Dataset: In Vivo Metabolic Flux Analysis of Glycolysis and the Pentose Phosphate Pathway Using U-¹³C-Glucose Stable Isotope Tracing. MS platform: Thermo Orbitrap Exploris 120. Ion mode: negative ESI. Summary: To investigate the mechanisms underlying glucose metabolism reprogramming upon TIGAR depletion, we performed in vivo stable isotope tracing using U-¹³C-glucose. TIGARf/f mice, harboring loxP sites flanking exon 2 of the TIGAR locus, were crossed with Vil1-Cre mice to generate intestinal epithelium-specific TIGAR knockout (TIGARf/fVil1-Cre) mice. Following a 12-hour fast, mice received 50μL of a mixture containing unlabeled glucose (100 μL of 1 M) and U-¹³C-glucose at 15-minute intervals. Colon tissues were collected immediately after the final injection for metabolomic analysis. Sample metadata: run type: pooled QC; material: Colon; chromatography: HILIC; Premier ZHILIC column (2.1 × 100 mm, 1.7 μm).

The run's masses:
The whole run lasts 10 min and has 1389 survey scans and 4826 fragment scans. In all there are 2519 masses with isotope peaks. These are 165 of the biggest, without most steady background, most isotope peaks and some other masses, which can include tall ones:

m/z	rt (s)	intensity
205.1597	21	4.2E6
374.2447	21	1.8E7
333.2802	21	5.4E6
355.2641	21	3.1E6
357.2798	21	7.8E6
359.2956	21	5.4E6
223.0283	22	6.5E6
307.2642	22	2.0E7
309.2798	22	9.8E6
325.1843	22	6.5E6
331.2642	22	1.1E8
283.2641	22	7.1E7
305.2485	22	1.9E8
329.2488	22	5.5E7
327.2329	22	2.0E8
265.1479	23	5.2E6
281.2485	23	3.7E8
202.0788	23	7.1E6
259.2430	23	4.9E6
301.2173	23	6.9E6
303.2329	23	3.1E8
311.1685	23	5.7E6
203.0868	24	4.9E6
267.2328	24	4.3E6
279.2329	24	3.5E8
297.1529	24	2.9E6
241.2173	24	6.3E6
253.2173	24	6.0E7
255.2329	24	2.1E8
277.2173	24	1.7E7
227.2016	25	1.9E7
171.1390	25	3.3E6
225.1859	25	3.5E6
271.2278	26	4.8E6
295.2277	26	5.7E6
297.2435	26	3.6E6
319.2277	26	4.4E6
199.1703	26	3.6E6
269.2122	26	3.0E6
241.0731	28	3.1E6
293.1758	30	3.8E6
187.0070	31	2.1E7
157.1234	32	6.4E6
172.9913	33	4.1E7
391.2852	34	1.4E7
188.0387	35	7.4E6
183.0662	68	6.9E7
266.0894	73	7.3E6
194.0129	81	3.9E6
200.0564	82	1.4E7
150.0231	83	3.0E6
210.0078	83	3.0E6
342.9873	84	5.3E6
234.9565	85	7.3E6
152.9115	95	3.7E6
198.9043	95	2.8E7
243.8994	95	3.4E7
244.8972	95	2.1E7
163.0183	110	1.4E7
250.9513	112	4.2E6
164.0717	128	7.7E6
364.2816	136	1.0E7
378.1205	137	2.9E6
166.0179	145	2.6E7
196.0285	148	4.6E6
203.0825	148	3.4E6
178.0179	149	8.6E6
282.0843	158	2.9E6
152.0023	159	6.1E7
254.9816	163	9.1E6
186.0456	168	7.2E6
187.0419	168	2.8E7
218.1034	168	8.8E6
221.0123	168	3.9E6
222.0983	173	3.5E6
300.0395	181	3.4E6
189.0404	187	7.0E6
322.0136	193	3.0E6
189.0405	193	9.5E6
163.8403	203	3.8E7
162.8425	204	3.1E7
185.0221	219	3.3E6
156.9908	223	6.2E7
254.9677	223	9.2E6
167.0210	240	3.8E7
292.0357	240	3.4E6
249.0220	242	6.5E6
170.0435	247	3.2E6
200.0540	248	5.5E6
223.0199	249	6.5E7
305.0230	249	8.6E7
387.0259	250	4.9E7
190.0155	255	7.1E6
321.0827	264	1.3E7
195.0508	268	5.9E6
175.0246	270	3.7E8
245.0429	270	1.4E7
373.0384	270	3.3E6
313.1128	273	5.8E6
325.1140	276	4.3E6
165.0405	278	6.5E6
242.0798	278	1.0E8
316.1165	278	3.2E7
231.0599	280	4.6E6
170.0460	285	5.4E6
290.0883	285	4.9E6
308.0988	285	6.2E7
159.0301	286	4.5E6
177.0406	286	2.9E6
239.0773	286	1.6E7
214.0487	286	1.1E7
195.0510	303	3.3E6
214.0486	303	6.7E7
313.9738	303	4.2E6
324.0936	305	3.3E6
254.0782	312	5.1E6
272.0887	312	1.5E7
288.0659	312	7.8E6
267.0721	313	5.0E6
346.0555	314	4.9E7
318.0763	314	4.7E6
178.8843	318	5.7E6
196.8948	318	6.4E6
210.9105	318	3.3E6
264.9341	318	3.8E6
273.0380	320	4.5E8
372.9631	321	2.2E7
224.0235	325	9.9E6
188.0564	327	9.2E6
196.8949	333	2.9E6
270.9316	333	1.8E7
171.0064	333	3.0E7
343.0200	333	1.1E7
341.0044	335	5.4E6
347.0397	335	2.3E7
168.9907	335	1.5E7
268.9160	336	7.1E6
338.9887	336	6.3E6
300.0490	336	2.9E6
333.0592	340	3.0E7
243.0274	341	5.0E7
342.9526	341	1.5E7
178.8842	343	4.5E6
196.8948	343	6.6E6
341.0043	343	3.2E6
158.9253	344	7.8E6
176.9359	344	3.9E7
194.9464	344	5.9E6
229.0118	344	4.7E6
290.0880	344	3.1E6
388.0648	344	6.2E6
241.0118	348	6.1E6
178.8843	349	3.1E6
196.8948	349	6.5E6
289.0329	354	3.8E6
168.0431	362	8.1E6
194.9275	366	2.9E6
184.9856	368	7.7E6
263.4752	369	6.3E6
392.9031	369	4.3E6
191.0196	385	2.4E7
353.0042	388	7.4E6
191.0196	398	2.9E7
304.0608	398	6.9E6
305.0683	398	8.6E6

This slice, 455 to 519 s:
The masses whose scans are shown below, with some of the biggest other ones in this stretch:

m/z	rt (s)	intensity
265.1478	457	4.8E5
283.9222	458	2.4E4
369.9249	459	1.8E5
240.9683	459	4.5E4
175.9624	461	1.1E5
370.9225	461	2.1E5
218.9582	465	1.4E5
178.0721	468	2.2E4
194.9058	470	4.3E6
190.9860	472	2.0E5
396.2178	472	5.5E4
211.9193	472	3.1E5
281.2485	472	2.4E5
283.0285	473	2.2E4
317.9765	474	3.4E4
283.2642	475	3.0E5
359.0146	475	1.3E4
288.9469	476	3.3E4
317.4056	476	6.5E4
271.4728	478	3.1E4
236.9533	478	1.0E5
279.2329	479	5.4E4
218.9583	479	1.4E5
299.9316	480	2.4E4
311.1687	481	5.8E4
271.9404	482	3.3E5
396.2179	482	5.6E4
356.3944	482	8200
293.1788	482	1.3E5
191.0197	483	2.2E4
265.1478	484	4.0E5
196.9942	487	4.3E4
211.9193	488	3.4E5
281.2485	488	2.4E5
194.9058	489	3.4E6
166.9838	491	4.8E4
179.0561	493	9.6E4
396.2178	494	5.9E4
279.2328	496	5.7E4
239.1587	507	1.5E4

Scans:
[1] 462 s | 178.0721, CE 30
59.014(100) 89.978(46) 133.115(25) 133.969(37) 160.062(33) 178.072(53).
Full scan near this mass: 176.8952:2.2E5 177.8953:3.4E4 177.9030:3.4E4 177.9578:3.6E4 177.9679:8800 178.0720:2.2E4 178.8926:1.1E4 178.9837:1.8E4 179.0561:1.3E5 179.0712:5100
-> Ion formula C6H12NO5-; adduct and structure open.
Candidates for C6H13NO5 [M-H]-, with the chance of each:
16% Glucosamine, NC1C(O)OC(CO)C(O)C1O
4% Kanosamine, NC(C(O)C=O)C(O)C(O)CO
80% something else
Annotated peaks:
178.072 precursor
160.062 C6H10NO4- (H2O lost)
59.014 C2H3O2-

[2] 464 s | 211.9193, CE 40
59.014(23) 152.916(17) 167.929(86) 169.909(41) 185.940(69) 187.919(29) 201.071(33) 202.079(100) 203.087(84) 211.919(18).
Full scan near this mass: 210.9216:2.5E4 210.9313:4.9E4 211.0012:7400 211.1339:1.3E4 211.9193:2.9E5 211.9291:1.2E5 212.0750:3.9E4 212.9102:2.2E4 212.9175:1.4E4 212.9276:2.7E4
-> Likely inorganic or metal-containing ion.

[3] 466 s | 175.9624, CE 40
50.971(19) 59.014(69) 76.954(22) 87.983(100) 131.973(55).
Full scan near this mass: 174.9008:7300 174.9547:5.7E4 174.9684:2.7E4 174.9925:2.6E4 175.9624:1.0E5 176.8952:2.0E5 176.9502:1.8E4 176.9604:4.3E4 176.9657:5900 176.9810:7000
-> Neutral losses: CO2 to 131.973. Formula: undetermined. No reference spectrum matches.

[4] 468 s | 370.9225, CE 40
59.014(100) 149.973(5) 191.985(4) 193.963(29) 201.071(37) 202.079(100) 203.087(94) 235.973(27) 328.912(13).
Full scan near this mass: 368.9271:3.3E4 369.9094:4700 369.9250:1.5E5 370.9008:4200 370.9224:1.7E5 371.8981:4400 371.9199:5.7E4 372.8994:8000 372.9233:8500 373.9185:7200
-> Neutral losses: C2H2O to 328.912. By mass alone: 59.014 C2H3O2-. Formula: undetermined. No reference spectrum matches.

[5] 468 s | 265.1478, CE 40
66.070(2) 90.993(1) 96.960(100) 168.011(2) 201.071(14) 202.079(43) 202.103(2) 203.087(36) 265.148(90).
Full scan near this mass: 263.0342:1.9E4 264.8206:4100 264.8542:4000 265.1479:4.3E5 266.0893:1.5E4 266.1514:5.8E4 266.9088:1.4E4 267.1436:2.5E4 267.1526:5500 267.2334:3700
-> Likely Dodecyl sulfate, CCCCCCCCCCCCOS(=O)(=O)O or a close isomer (C12H26O4S, [M-H]-). Class: Organic sulfuric acids and derivatives.
Annotated peaks:
265.148 precursor
96.960 HO4S-

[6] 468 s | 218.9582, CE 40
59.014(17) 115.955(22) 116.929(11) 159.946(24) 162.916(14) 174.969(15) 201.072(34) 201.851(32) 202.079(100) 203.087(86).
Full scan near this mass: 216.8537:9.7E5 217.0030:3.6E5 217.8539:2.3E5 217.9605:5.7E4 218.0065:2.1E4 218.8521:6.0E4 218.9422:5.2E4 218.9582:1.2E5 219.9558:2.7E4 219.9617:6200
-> Formula: undetermined. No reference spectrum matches. The spectrum may be mixed.

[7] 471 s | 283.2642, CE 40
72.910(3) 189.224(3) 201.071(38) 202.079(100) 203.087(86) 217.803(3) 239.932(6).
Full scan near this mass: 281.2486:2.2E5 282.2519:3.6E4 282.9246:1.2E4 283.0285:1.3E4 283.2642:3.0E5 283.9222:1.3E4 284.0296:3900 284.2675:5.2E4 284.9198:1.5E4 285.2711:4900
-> Ion formula C18H35O2-; adduct and structure open. Much of the strong signal is not assigned to this ion.

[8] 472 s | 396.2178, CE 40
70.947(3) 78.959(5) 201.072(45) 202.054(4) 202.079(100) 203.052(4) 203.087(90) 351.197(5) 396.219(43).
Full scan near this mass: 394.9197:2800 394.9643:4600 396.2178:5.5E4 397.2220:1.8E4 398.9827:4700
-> Best formula C24H31NO4 as [M-H]-; not identified further.
Annotated peaks:
396.219 precursor
351.197 C23H27O3- (CH3NO lost)

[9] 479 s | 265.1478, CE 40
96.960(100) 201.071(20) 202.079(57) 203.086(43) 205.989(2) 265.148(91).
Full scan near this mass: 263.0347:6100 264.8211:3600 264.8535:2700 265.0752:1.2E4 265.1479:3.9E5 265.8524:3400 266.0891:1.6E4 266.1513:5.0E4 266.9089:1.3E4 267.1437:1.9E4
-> Likely Dodecyl sulfate, CCCCCCCCCCCCOS(=O)(=O)O or a close isomer (C12H26O4S, [M-H]-).

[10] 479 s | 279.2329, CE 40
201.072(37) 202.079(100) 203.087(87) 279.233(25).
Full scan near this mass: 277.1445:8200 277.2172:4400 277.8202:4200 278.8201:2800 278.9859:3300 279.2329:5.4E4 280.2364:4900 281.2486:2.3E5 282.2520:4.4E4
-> Tentative composition C18H31O2-. Much of the strong signal is not assigned to this ion.

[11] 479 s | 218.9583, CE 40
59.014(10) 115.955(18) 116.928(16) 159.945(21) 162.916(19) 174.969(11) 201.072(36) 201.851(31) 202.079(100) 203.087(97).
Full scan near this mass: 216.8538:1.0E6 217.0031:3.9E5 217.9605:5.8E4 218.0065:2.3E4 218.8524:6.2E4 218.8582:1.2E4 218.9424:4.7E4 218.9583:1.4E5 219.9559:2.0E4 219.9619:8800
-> Neutral losses: CO2 to 174.969. Formula: undetermined. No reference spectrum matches.

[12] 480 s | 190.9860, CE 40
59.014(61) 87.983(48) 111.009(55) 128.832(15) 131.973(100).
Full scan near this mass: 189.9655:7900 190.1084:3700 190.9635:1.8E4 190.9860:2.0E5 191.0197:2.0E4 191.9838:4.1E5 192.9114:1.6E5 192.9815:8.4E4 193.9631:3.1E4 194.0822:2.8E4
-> Likely inorganic or metal-containing ion. This scan alone may not settle the call.

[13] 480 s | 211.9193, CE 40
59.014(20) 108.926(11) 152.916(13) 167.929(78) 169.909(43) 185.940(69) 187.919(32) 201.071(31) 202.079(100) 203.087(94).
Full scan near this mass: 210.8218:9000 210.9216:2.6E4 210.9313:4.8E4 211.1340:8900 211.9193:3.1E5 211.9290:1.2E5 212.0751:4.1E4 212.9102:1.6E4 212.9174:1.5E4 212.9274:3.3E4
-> Likely inorganic or metal-containing ion.

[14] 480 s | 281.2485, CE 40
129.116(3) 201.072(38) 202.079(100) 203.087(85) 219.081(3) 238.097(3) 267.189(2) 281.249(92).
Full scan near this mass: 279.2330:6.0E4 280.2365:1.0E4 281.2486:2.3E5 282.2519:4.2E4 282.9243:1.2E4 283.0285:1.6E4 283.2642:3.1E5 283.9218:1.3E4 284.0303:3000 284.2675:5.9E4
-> Ion formula C18H33O2-; adduct and structure open. Much of the strong signal is not assigned to this ion.

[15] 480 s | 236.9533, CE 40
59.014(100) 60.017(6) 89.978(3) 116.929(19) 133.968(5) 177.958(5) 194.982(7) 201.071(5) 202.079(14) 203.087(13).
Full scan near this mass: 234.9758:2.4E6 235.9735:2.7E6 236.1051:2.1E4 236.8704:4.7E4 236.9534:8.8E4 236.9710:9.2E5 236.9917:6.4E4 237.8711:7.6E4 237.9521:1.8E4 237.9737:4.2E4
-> Ranked ion formulas (unconfirmed): C6H5O6S2-, score 0.76. If right, neutral C6H6O6S2, [M-H]-. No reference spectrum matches. The spectrum may be mixed.

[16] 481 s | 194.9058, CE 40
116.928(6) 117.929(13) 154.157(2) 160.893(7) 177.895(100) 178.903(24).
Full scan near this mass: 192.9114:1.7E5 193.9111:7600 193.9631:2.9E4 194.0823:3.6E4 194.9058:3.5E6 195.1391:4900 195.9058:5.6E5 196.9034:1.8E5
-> Likely inorganic or metal-containing ion.

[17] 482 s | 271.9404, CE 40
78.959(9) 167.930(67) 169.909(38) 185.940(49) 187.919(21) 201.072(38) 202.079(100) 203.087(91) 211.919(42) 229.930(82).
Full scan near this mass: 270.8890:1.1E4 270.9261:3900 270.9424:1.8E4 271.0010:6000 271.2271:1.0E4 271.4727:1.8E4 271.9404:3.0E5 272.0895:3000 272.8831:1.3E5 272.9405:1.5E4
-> Neutral losses: C2H2O to 229.930, C2H4O2 to 211.919, C3H2O3 to 185.940. Formula: undetermined. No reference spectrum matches.

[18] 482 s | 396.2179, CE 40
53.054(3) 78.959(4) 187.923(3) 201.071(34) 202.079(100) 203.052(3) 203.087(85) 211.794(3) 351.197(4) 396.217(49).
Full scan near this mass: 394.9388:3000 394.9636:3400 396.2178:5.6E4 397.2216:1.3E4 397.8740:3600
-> Ion C24H30NO4-; neutral C24H31NO4, RDBE 10; structure open.
Annotated peaks:
396.217 precursor
351.197 C23H27O3- (CH3NO lost)

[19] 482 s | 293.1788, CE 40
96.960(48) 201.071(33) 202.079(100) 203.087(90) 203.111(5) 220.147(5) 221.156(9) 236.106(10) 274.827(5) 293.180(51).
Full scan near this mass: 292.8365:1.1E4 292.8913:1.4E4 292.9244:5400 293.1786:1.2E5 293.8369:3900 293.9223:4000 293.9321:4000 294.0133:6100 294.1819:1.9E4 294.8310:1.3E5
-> Likely copper adduct ion: CuC14H32NO-.

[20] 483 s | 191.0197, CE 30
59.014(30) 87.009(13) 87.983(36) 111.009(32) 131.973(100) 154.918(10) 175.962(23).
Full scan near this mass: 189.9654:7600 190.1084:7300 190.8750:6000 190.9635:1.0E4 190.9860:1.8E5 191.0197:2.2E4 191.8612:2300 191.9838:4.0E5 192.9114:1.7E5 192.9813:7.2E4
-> Ion formula C6H7O7-; adduct and structure open. Much of the strong signal is not assigned to this ion. The spectrum may be mixed.

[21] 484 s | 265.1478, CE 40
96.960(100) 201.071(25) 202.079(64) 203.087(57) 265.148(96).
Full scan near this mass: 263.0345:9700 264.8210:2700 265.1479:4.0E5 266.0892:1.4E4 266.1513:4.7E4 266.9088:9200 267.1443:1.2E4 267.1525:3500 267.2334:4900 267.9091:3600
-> Likely Dodecyl sulfate, CCCCCCCCCCCCOS(=O)(=O)O or a close isomer (C12H26O4S, [M-H]-).

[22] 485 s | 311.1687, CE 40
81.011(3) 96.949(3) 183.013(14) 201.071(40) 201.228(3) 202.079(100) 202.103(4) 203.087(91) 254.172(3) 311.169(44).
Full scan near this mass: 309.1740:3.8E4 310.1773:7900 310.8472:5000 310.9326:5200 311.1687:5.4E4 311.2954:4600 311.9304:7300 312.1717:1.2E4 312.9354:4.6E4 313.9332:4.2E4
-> Tentative composition C17H27O3S-. Much of the strong signal is not assigned to this ion.

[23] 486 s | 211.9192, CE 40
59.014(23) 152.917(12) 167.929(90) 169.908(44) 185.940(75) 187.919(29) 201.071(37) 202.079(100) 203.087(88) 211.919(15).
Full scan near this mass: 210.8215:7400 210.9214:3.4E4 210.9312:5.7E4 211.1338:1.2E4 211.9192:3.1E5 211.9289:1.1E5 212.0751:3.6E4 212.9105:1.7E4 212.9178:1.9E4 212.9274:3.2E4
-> Likely inorganic or metal-containing ion.

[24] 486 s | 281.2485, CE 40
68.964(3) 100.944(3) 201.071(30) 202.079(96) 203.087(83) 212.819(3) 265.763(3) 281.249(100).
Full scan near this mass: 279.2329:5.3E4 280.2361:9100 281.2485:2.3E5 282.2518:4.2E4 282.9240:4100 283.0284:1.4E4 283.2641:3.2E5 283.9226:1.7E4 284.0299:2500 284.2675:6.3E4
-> Ion formula C18H33O2-; adduct and structure open. Much of the strong signal is not assigned to this ion.

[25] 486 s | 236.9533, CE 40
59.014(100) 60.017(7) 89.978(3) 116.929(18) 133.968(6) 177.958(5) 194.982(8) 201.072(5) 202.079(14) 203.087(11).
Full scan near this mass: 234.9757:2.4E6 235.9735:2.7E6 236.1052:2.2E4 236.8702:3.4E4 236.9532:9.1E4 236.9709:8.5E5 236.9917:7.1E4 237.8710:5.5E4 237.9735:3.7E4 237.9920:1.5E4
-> Ranked ion formulas (unconfirmed): C6H5O6S2-, score 0.70. If right, neutral C6H6O6S2, [M-H]-. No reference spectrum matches. The spectrum may be mixed.

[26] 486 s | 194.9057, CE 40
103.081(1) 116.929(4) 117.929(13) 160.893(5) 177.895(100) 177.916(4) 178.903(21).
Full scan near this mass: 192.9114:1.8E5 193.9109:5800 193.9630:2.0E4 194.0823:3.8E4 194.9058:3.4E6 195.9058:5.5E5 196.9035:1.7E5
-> Likely inorganic or metal-containing ion.

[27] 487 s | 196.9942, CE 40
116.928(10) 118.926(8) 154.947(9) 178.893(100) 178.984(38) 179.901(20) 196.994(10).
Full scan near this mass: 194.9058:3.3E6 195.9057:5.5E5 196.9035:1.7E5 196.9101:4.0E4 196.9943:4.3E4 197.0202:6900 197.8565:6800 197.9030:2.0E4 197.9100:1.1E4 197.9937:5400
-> Likely inorganic or metal-containing ion. The spectrum may be mixed.

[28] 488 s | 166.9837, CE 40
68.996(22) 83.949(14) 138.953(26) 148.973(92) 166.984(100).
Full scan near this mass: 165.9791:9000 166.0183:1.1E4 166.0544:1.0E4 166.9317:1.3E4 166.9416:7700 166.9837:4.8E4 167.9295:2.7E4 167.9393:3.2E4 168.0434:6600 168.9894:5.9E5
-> Likely inorganic or metal-containing ion.

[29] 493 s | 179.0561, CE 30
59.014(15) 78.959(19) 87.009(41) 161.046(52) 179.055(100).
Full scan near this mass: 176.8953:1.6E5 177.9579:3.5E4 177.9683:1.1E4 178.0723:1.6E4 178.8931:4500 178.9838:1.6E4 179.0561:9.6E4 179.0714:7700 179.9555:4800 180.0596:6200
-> Ion formula C6H11O6-; adduct and structure open.
Annotated peaks:
179.055 precursor
161.046 C6H9O5- (H2O lost)
87.009 C3H3O3- (C3H8O3 lost)
59.014 C2H3O2-

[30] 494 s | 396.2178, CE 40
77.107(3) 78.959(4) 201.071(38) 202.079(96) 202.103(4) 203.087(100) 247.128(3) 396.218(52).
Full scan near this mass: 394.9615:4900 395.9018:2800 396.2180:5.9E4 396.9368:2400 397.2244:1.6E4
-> C24H30NO4- fits the precursor's mass; [M-H]- of C24H31NO4. Structure not assigned.

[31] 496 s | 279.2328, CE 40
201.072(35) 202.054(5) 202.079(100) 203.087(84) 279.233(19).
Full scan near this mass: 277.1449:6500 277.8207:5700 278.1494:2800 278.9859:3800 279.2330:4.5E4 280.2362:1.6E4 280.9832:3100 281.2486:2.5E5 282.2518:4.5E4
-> Tentative composition C18H31O2-. Much of the strong signal is not assigned to this ion.

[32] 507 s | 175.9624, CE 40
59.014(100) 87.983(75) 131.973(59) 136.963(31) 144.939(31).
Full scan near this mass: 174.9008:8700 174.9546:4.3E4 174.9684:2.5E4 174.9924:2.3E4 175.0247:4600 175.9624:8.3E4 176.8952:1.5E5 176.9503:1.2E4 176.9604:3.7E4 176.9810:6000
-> Likely inorganic or metal-containing ion.

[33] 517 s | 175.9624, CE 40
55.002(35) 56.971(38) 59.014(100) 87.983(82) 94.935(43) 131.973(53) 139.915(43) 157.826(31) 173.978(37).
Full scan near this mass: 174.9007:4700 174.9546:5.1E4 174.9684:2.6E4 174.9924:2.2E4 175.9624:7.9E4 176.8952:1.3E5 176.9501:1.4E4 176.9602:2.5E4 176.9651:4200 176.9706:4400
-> Likely inorganic or metal-containing ion.

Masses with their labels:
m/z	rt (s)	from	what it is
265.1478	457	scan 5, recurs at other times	likely Dodecyl sulfate or an isomer, C12H26O4S [M-H]-, usually a lab contaminant (perhaps background, or a peak's tail)
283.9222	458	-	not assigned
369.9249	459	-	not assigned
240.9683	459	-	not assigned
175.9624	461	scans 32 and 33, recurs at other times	probably an inorganic or metal-containing ion (perhaps background, or a peak's tail)
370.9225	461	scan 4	not assigned
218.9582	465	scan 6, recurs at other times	not assigned (perhaps background, or a peak's tail)
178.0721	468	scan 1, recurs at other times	C6H12NO5- (perhaps background, or a peak's tail)
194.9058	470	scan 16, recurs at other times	probably an inorganic or metal-containing ion (perhaps background, or a peak's tail)
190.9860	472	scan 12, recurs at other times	probably an inorganic or metal-containing ion (perhaps background, or a peak's tail)
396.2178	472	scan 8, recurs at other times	probably C24H31NO4 [M-H]- (perhaps background, or a peak's tail)
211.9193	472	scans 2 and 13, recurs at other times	probably an inorganic or metal-containing ion (perhaps background, or a peak's tail)
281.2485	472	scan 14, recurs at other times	probably C18H33O2- (the spectrum may be mixed) (perhaps background, or a peak's tail)
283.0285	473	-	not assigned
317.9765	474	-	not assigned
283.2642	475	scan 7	probably C18H35O2- (the spectrum may be mixed)
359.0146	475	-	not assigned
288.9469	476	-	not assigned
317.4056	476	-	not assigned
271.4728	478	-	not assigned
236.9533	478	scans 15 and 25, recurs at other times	not assigned (perhaps background, or a peak's tail)
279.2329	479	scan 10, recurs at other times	tentatively C18H31O2- (the spectrum may be mixed) (perhaps background, or a peak's tail)
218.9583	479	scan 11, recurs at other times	not assigned (perhaps background, or a peak's tail)
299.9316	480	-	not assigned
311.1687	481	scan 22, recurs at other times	tentatively C17H27O3S- (the spectrum may be mixed) (perhaps background, or a peak's tail)
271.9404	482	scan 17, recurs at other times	not assigned (perhaps background, or a peak's tail)
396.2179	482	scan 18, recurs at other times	C24H30NO4- (perhaps background, or a peak's tail)
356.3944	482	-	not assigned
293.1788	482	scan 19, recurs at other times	probably a copper adduct ion (perhaps background, or a peak's tail)
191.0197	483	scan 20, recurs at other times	probably C6H7O7- (the spectrum may be mixed) (perhaps background, or a peak's tail)
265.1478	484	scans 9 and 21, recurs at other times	likely Dodecyl sulfate or an isomer, C12H26O4S [M-H]-, usually a lab contaminant (perhaps background, or a peak's tail)
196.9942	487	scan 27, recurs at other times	probably an inorganic or metal-containing ion (perhaps background, or a peak's tail)
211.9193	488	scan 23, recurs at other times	probably an inorganic or metal-containing ion (perhaps background, or a peak's tail)
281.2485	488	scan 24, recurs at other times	probably C18H33O2- (the spectrum may be mixed) (perhaps background, or a peak's tail)
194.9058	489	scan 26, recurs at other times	probably an inorganic or metal-containing ion (perhaps background, or a peak's tail)
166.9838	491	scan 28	probably an inorganic or metal-containing ion
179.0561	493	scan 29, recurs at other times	C6H11O6- (perhaps background, or a peak's tail)
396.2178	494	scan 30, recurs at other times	probably C24H31NO4 [M-H]- (perhaps background, or a peak's tail)
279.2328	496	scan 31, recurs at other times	tentatively C18H31O2- (the spectrum may be mixed) (perhaps background, or a peak's tail)
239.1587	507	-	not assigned